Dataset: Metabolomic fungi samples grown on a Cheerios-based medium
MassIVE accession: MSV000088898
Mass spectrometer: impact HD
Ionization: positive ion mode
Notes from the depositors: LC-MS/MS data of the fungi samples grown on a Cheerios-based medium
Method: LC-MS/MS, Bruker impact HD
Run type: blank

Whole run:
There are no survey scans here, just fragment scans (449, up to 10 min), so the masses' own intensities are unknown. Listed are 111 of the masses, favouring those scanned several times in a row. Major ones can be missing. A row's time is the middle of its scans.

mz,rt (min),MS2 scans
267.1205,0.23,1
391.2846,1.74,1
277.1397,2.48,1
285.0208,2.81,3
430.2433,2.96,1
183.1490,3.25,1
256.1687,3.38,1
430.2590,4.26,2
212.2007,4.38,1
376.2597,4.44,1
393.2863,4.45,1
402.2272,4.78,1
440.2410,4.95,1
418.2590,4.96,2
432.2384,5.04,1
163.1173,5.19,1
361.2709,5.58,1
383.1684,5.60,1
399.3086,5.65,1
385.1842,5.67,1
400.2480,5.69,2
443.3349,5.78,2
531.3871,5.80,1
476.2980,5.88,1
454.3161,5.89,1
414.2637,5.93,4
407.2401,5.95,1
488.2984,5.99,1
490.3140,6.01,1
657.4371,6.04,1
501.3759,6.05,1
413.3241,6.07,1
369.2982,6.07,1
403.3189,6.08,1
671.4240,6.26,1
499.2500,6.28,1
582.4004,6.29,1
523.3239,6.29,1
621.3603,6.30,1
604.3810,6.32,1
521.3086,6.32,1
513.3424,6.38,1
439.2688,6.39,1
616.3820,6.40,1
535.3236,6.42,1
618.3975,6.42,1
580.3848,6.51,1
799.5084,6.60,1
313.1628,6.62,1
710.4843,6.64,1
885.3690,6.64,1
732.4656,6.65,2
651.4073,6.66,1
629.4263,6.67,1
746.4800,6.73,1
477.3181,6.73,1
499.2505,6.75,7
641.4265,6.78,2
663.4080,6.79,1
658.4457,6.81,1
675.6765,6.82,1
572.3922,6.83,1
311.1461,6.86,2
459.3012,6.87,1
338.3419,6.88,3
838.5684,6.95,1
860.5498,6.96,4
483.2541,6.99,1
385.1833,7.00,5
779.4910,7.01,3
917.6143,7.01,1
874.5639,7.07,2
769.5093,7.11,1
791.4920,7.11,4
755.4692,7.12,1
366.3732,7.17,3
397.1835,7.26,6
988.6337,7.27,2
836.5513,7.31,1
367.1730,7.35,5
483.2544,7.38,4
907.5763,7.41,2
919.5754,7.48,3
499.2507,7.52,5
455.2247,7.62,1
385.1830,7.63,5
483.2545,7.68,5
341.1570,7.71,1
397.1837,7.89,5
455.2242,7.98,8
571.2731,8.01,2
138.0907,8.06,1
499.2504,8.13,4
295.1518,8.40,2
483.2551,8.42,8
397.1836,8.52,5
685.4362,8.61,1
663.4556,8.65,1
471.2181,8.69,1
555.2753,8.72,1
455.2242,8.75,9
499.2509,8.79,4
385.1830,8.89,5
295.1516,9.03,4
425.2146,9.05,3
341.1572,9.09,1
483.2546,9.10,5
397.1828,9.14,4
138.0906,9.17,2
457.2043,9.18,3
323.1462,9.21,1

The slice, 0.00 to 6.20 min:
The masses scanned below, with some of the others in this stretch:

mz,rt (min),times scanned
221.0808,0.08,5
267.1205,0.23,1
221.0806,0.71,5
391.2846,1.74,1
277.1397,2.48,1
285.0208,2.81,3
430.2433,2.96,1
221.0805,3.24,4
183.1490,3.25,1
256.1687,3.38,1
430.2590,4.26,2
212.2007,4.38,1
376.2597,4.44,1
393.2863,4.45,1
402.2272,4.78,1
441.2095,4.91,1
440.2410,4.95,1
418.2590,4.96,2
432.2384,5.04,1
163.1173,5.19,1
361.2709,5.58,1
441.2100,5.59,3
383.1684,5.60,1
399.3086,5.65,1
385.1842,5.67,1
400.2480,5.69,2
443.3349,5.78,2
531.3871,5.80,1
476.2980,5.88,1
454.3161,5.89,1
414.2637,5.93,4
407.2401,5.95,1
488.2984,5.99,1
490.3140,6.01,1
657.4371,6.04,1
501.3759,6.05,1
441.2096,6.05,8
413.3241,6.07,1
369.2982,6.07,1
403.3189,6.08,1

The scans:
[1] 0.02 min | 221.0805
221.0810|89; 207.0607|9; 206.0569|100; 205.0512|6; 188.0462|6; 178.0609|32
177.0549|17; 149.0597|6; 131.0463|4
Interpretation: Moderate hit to Eugenitin, COc1cc2oc(C)cc(=O)c2c(O)c1C; C12H12O4 as [M+H]+. The formula is firmer than the structure. Class: Benzopyrans.
Annotated peaks: 149.0597: C9H9O2+ (C3H4O2 lost); 177.0549: C10H9O3+ (C2H4O lost); 221.0810: precursor

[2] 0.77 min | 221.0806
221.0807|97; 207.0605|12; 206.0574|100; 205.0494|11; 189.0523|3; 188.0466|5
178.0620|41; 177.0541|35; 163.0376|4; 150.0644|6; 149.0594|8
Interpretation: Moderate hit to Eugenitin, COc1cc2oc(C)cc(=O)c2c(O)c1C; C12H12O4 as [M+H]+. The formula is firmer than the structure. (Benzopyrans).
Annotated peaks: 149.0594: C9H9O2+ (C3H4O2 lost); 177.0541: C10H9O3+ (C2H4O lost); 205.0494: C11H9O4+ (CH4 lost); 221.0807: precursor

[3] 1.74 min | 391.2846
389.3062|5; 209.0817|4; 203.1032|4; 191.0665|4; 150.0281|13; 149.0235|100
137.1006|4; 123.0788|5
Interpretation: C24H39O4+; most likely C24H38O4 as [M+H]+. No structure assigned. Likely class: Benzene and substituted derivatives.
Annotated peaks: 149.0235: C8H5O3+

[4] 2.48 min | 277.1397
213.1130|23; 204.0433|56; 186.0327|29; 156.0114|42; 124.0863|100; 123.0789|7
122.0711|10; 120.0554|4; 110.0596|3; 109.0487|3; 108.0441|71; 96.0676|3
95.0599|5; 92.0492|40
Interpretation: Fragments with one fitting formula: 95.0599 C5H7N2+. Formula: undetermined. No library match.

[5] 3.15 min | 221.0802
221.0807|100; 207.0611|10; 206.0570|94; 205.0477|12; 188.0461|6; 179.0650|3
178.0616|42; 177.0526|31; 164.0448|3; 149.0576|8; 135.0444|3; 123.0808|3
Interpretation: Likely Eugenitin, COc1cc2oc(C)cc(=O)c2c(O)c1C or a close isomer (C12H12O4, [M+H]+). Likely class: Benzopyrans.
Ranked candidates for C12H12O4 [M+H]+: Eugenitin, COc1cc2oc(C)cc(=O)c2c(O)c1C 31%; 2,6-dimethyl-5-methoxyl-7-hydroxylchromone, COc1c(C)c(O)cc2oc(C)cc(=O)c12 6%; Isoeugenitin, COc1cc(O)c2c(=O)cc(C)oc2c1C 4%; not listed 59%
Annotated peaks: 205.0477: C11H9O4+ (CH4 lost); 221.0807: precursor

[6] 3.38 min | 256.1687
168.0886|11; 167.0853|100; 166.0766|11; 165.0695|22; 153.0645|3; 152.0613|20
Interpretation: Composition C17H22NO+; not identified further. Likely class: Benzene and substituted derivatives.
Annotated peaks: 167.0853: C13H11+ (C4H11NO lost)

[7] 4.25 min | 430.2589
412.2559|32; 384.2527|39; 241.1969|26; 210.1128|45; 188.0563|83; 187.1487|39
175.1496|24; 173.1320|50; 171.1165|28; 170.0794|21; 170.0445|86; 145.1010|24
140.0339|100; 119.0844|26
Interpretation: C25H36NO5+; most likely C25H35NO5 as [M+H]+. No structure assigned.
Ranked candidates for C25H35NO5 [M+H]+: CC1=CC2CC(C)CCC2C2(C)C(=C3C(=O)C(CO)N(C)C3=O)OC(C=CC(C)O)C12 14%; not listed 86%
Annotated peaks: 119.0844: C9H11+; 140.0339: C6H6NO3+; 145.1010: C11H13+; 170.0445: C7H8NO4+; 170.0794: C8H12NO3+; 171.1165: C13H15+; 173.1320: C13H17+; 187.1487: C14H19+; 188.0563: C7H10NO5+; 210.1128: C11H16NO3+; 384.2527: C24H34NO3+ (CH2O2 lost)

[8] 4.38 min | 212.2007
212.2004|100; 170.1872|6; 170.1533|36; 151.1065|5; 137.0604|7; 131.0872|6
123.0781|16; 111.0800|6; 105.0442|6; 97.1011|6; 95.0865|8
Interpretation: [M+H]+ of C13H25NO; best candidate, uncertain: N-Ethyl-4-menthane-3-carboxamide, CCNC(=O)C1CC(C)CCC1C(C)C.
Ranked candidates for C13H25NO [M+H]+: N-Ethyl-4-menthane-3-carboxamide, CCNC(=O)C1CC(C)CCC1C(C)C 53%; not listed 47%
Annotated peaks: 95.0865: C7H11+ (C6H15NO lost); 97.1011: C7H13+ (C6H13NO lost); 111.0800: C7H11O+ (C6H15N lost); 170.1533: C10H20NO+ (C3H6 lost); 212.2004: precursor

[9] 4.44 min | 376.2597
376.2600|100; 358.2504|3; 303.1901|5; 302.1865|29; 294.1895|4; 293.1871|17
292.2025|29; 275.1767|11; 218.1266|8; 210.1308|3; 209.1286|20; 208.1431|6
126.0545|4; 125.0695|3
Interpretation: Likely CC(C)(C)C(=O)Nc1cc(NC(=O)C(C)(C)C)cc(NC(=O)C(C)(C)C)c1 (C21H33N3O3, [M+H]+). Likely class: Benzene and substituted derivatives.
Ranked candidates for C21H33N3O3 [M+H]+: CC(C)(C)C(=O)Nc1cc(NC(=O)C(C)(C)C)cc(NC(=O)C(C)(C)C)c1 71%; not listed 29%
Annotated peaks: 125.0695: C6H9N2O+; 126.0545: C6H8NO2+; 208.1431: C11H18N3O+ (C10H16O2 lost); 209.1286: C11H17N2O2+ (C10H17NO lost); 218.1266: C12H16N3O+ (C9H18O2 lost); 275.1767: C16H23N2O2+ from *c1cc(NC(=O)C(C)(C)C)cc(NC(=O)C(C)(C)C)c1; 292.2025: C16H26N3O2+ from *Nc1cc(NC(=O)C(C)(C)C)cc(NC(=O)C(C)(C)C)c1; 302.1865: C17H24N3O2+ (C4H10O lost); 358.2504: C21H32N3O2+ (H2O lost); 376.2600: precursor

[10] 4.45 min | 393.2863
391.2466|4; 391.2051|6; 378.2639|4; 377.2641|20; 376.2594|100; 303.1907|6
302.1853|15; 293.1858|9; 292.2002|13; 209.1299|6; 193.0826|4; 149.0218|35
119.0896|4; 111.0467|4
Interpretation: Elutes with scan 9, and together they fit one molecule, C21H33N3O3, as [M+H]+ there and [M+NH4]+ here. [M+NH4]+ of C21H33N3O3; best candidate, uncertain: CC(C)(C)C(=O)Nc1cc(NC(=O)C(C)(C)C)cc(NC(=O)C(C)(C)C)c1. Likely class: Benzene and substituted derivatives.
Ranked candidates for C21H33N3O3 [M+NH4]+: CC(C)(C)C(=O)Nc1cc(NC(=O)C(C)(C)C)cc(NC(=O)C(C)(C)C)c1 62%; N-[3,5-bis(2-methylbutanoylamino)phenyl]-2-methylbutanamide, CCC(C)C(=O)Nc1cc(NC(=O)C(C)CC)cc(NC(=O)C(C)CC)c1 5%; not listed 33%
Annotated peaks: 292.2002: C16H26N3O2+ (C5H11NO lost); 293.1858: C16H25N2O3+ (C5H12N2 lost); 376.2594: C21H34N3O3+ (NH3 lost)

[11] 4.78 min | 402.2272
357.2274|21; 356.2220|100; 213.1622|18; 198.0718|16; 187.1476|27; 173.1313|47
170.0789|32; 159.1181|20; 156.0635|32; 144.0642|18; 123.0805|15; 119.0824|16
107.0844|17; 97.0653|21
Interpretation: C23H32NO5+; most likely C23H31NO5 as [M+H]+. No structure assigned.
Annotated peaks: 97.0653: C6H9O+; 107.0844: C8H11+; 144.0642: C6H10NO3+; 173.1313: C13H17+; 187.1476: C14H19+; 213.1622: C16H21+ (C7H11NO5 lost); 356.2220: C22H30NO3+ (CH2O2 lost)

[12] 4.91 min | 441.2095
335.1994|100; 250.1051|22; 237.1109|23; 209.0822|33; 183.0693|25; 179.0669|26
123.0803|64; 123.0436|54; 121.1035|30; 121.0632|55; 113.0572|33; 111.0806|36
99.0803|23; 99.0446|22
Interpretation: Fragments with one fitting formula: 99.0446 C5H7O2+. Formula: undetermined. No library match.

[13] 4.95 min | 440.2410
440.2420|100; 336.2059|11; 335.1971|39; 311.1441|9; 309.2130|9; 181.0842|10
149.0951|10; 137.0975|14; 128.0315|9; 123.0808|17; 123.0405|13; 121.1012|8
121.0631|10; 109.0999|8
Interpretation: C24H35NNaO5+; most likely C24H35NO5 as [M+Na]+. No structure assigned. A better scan would help confirm this.
Annotated peaks: 109.0999: C8H13+; 121.0631: C6H10NaO+; 121.1012: C9H13+; 128.0315: C3H7NNaO3+; 149.0951: C10H13O+; 440.2420: precursor

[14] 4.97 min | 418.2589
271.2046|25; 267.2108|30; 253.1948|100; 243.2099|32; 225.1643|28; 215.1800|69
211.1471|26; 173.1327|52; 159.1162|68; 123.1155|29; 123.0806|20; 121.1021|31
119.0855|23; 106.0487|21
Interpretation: Comes out with scan 13, and the two masses fit one molecule, C24H35NO5, as [M+Na]+ there and [M+H]+ here. That would make the ion C24H36NO5+.
Annotated peaks: 106.0487: C3H8NO3+; 119.0855: C9H11+; 121.1021: C9H13+; 123.1155: C9H15+; 159.1162: C12H15+; 173.1327: C13H17+; 211.1471: C16H19+; 215.1800: C16H23+; 225.1643: C17H21+ (C7H15NO5 lost); 243.2099: C18H27+ (C6H9NO5 lost); 253.1948: C19H25+ (C5H11NO5 lost); 267.2108: C20H27+ (C4H9NO5 lost); 271.2046: C19H27O+ (C5H9NO4 lost)

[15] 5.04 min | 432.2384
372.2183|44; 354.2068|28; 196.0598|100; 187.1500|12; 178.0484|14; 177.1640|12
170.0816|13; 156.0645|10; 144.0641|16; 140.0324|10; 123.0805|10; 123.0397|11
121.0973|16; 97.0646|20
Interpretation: Tentative composition C24H34NO6+.
Annotated peaks: 97.0646: C6H9O+; 144.0641: C6H10NO3+; 156.0645: C7H10NO3+; 170.0816: C8H12NO3+; 177.1640: C13H21+; 178.0484: C9H8NO3+; 196.0598: C9H10NO4+; 354.2068: C22H28NO3+ (C2H6O3 lost); 372.2183: C22H30NO4+ (C2H4O2 lost)

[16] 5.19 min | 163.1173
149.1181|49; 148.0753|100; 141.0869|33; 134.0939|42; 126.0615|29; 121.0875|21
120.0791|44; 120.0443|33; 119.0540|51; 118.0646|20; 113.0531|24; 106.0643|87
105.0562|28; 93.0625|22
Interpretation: Formula: undetermined. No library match.

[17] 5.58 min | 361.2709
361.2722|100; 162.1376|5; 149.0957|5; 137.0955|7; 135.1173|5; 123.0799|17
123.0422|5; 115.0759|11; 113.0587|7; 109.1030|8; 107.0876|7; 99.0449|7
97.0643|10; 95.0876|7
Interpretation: Tentative composition C23H37O3+. A better scan would help confirm this.
Ranked candidates for C23H36O3 [M+H]+: COCCCC1CC2=CC(=O)CCC2(C)C2CCC3(C)C(O)CCC3C12 14%; CC12CCC(=O)C=C1CCC1C2CCC2(C)C1CCC2(O)CCCCO 5%; CC1CCC2C3C(OC(C)(C)O)CC4=CC(=O)CCC4(C)C3CCC12C 3%; not listed 78%
Annotated peaks: 97.0643: C6H9O+; 99.0449: C5H7O2+; 113.0587: C6H9O2+; 115.0759: C6H11O2+; 135.1173: C10H15+; 137.0955: C9H13O+; 149.0957: C10H13O+; 361.2722: precursor

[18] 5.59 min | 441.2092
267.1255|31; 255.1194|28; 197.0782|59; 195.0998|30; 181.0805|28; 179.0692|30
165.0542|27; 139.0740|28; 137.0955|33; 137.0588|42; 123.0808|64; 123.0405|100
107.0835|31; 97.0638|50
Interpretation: Tentative composition C20H34NaO9+. A better scan would help confirm this.
Annotated peaks: 97.0638: C6H9O+; 137.0955: C9H13O+; 139.0740: C8H11O2+; 165.0542: C9H9O3+

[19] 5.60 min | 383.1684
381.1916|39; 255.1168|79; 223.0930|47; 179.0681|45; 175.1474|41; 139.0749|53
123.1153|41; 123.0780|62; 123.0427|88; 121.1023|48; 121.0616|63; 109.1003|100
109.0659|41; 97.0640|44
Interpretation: Tentative composition C19H27O8+. A better scan would help confirm this.
Annotated peaks: 97.0640: C6H9O+; 109.1003: C8H13+; 123.1153: C9H15+; 139.0749: C8H11O2+; 175.1474: C13H19+

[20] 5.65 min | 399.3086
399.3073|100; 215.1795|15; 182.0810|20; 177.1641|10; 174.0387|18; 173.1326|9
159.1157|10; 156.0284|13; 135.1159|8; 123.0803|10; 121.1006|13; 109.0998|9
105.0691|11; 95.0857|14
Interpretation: Fragments with one fitting formula: 173.1326 C13H17+, 121.1006 C9H13+, 95.0857 C7H11+. Formula: undetermined. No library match.

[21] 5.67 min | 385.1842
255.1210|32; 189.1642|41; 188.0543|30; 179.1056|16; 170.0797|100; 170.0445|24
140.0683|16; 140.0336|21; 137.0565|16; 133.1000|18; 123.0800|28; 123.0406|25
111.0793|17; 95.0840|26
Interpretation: Tentative composition C20H25N4O4+. A better scan would help confirm this.
Annotated peaks: 95.0840: C7H11+; 111.0793: C7H11O+; 133.1000: C10H13+; 140.0336: C6H6NO3+; 170.0445: C7H8NO4+; 179.1056: C11H15O2+; 189.1642: C14H21+ (C6H4N4O4 lost)

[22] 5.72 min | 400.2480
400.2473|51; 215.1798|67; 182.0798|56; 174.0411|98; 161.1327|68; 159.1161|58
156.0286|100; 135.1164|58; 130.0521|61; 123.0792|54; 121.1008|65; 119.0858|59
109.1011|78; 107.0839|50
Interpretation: C24H34NO4+; most likely C24H33NO4 as [M+H]+. No structure assigned.
Ranked candidates for C24H33NO4 [M+H]+: Beauversetin, CC=CC=CC1C(C)=CC2CC(C)CCC2C1(C)C(O)=C1C(=O)NC(CO)C1=O 20%; Altersetin, CC=CC=CC1C=CC2CC(C)CCC2C1(C)C(=O)C1=C(O)C(C(C)O)NC1=O 9%; not listed 71%
Annotated peaks: 109.1011: C8H13+; 119.0858: C9H11+; 121.1008: C9H13+; 135.1164: C10H15+; 156.0286: C6H6NO4+; 159.1161: C12H15+; 161.1327: C12H17+; 182.0798: C9H12NO3+; 215.1798: C16H23+ (C8H11NO4 lost); 400.2473: precursor

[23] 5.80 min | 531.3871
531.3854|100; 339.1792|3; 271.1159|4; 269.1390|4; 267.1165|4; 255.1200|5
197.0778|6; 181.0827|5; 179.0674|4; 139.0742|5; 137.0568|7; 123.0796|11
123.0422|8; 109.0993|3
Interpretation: Formula: undetermined. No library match.

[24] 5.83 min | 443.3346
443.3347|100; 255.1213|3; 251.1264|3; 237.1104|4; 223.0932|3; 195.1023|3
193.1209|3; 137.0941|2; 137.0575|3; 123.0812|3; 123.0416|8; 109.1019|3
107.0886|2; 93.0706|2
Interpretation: Fragments with one fitting formula: 109.1019 C8H13+, 93.0706 C7H9+. Formula: undetermined. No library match.

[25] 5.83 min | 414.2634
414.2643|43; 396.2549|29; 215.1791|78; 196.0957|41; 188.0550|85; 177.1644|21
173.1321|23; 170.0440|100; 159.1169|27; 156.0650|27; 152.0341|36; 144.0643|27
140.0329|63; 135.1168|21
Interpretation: C25H36NO4+; most likely C25H35NO4 as [M+H]+. No structure assigned.
Ranked candidates for C25H35NO4 [M+H]+: Phomasetin, CC=CC=CC1C(C)=CC2CC(C)CCC2C1(C)C(O)=C1C(=O)C(CO)N(C)C1=O 48%; Coniosetin, CC=CC=CC1C(C)=CC2CC(C)CCC2C1(C)C(O)=C1C(=O)C(C(C)O)N=C1O 16%; not listed 36%
Annotated peaks: 135.1168: C10H15+; 140.0329: C6H6NO3+; 144.0643: C6H10NO3+; 152.0341: C7H6NO3+; 156.0650: C7H10NO3+; 159.1169: C12H15+; 170.0440: C7H8NO4+; 173.1321: C13H17+; 177.1644: C13H21+; 196.0957: C10H14NO3+; 215.1791: C16H23+ (C9H13NO4 lost); 396.2549: C25H34NO3+ (H2O lost); 414.2643: precursor

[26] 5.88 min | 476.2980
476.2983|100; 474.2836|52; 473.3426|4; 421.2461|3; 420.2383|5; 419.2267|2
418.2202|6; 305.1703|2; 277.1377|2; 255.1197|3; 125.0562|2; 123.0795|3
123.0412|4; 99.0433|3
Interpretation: Tentative composition C25H43NNaO6+. A better scan would help confirm this.

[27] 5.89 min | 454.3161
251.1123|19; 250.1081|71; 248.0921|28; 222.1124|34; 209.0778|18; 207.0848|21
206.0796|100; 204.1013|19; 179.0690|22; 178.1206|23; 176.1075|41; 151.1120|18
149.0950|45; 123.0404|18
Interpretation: Tentative composition C25H44NO6+. This ion alone may not settle the call.
Annotated peaks: 149.0950: C10H13O+; 151.1120: C10H15O+; 176.1075: C11H14NO+; 204.1013: C12H14NO2+; 206.0796: C11H12NO3+; 222.1124: C12H16NO3+; 248.0921: C13H14NO4+

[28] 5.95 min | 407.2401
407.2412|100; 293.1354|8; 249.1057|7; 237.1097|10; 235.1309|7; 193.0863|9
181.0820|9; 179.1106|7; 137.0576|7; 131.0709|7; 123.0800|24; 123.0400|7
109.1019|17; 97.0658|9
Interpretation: Tentative composition C21H36NaO6+. A better scan would help confirm this.
Annotated peaks: 97.0658: C6H9O+; 109.1019: C8H13+; 131.0709: C6H11O3+; 193.0863: C11H13O3+; 293.1354: C14H22NaO5+ (C7H14O lost); 407.2412: precursor

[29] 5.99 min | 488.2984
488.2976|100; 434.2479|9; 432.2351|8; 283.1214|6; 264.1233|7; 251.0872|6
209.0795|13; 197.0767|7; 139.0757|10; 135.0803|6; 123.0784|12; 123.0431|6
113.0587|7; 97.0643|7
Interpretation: Tentative composition C26H43NNaO6+.
Annotated peaks: 97.0643: C6H9O+; 113.0587: C6H9O2+; 135.0803: C9H11O+; 139.0757: C8H11O2+; 251.0872: C11H16NaO5+; 264.1233: C14H18NO4+; 432.2351: C22H35NNaO6+ (C4H8 lost); 434.2479: C22H37NNaO6+ (C4H6 lost); 488.2976: precursor

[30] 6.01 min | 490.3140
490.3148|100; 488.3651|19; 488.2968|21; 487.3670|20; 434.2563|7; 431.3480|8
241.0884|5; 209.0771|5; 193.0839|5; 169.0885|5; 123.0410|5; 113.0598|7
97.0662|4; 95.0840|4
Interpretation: Formula: undetermined. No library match.

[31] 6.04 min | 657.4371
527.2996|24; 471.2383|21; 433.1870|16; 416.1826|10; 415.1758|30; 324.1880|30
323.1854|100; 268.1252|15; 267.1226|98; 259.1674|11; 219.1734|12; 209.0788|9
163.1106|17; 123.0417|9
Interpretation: [M+H]+ of C39H60O8; best candidate, uncertain: CC(C)(C)c1cc(CCC(=O)OCC(CO)(CO)COC(=O)CCc2cc(C(C)(C)C)c(O)c(C(C)(C)C)c2)cc(C(C)(C)C)c1O. Likely class: Benzene and substituted derivatives.
Ranked candidates for C39H60O8 [M+H]+: CC(C)(C)c1cc(CCC(=O)OCC(CO)(CO)COC(=O)CCc2cc(C(C)(C)C)c(O)c(C(C)(C)C)c2)cc(C(C)(C)C)c1O 62%; CC(C)(C)c1cc(CCC(=O)OCC(C)(COC(=O)CCc2cc(C(C)(C)C)c(O)c(C(C)(C)C)c2)C(O)O)cc(C(C)(C)C)c1O 7%; not listed 31%
Annotated peaks: 163.1106: C11H15O+; 219.1734: C15H23O+; 259.1674: C17H23O2+; 267.1226: C14H19O5+; 323.1854: C18H27O5+; 415.1758: C23H27O7+; 433.1870: C23H29O8+; 471.2383: C27H35O7+ (C12H26O lost); 527.2996: C31H43O7+ (C8H18O lost)

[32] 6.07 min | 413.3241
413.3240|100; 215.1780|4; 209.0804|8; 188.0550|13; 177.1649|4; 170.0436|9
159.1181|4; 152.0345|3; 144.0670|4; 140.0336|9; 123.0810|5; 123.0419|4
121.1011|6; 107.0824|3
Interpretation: Fragments with one fitting formula: 140.0336 C6H6NO3+, 121.1011 C9H13+. Formula: undetermined. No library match.

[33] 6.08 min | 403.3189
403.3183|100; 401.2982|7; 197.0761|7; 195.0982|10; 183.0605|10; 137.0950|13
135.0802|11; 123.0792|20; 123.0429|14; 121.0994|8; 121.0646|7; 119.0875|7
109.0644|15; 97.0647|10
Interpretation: Formula: undetermined. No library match.

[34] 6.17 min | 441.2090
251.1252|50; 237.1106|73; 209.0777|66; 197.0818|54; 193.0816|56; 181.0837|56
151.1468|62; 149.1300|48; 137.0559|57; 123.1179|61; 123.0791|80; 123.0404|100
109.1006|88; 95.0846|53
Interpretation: Tentative composition C20H34NaO9+. A better scan would help confirm this.
Annotated peaks: 95.0846: C7H11+; 109.1006: C8H13+; 151.1468: C11H19+; 193.0816: C9H14NaO3+

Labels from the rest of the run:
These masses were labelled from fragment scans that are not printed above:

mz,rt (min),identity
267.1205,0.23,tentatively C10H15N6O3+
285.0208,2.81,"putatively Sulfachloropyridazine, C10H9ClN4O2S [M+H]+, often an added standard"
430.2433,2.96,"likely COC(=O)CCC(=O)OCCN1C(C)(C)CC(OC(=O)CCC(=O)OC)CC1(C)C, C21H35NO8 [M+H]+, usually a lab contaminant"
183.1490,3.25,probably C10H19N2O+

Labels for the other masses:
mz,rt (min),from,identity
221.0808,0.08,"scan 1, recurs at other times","tentatively Eugenitin or an isomer, C12H12O4 [M+H]+ (perhaps background, or a peak's tail)"
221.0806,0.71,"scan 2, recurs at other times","tentatively Eugenitin or an isomer, C12H12O4 [M+H]+ (perhaps background, or a peak's tail)"
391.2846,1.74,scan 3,probably C24H38O4 [M+H]+
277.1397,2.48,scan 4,unassigned
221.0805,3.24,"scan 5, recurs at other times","likely Eugenitin or an isomer, C12H12O4 [M+H]+ (perhaps background, or a peak's tail)"
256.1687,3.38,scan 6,C17H22NO+
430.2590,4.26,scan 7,probably C25H35NO5 [M+H]+
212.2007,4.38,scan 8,"tentatively N-Ethyl-4-menthane-3-carboxamide, C13H25NO [M+H]+"
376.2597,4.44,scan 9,"likely CC(C)(C)C(=O)Nc1cc(NC(=O)C(C)(C)C)cc(NC(=O)C(C)(C)C)c1, C21H33N3O3 [M+H]+, usually a lab contaminant"
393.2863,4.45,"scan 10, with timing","probably [M+NH4]+ of the molecule that gives 376.2597 (C21H33N3O3), usually a lab contaminant"
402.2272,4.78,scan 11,probably C23H31NO5 [M+H]+
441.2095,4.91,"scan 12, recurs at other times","unassigned (perhaps background, or a peak's tail)"
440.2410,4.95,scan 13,probably C24H35NO5 [M+Na]+
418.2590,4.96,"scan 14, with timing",probably [M+H]+ of the molecule that gives 440.2410 (C24H35NO5)
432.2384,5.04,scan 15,tentatively C24H34NO6+
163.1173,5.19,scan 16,unassigned
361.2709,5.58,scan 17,tentatively C23H37O3+
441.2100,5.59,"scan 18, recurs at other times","tentatively C20H34NaO9+ (perhaps background, or a peak's tail)"
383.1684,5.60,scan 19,tentatively C19H27O8+
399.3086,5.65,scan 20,unassigned
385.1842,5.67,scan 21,tentatively C20H25N4O4+
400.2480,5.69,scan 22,probably C24H33NO4 [M+H]+
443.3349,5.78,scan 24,unassigned
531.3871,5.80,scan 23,unassigned
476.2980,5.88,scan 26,tentatively C25H43NNaO6+
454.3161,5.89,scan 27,tentatively C25H44NO6+
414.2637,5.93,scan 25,probably C25H35NO4 [M+H]+
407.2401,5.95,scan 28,tentatively C21H36NaO6+
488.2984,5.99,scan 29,tentatively C26H43NNaO6+
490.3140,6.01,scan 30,unassigned
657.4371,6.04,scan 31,"tentatively CC(C)(C)c1cc(CCC(=O)OCC(CO)(CO)COC(=O)CCc2cc(C(C)(C)C)c(O)c(C(C)(C)C)c2)cc(C(C)(C)C)c1O, C39H60O8 [M+H]+, usually a lab contaminant"
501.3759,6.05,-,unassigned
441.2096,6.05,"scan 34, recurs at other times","tentatively C20H34NaO9+ (perhaps background, or a peak's tail)"
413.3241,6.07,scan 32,unassigned
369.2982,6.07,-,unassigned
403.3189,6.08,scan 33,unassigned

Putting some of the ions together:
- At 4.44 min, 2 masses probably come from one molecule, likely CC(C)(C)C(=O)Nc1cc(NC(=O)C(C)(C)C)cc(NC(=O)C(C)(C)C)c1 (C21H33N3O3), usually a lab contaminant: 376.2597 [M+H]+ and 393.2863 [M+NH4]+.
- At 4.95 min, 2 masses probably come from one molecule, C24H35NO5: 440.2410 [M+Na]+ and 418.2590 [M+H]+.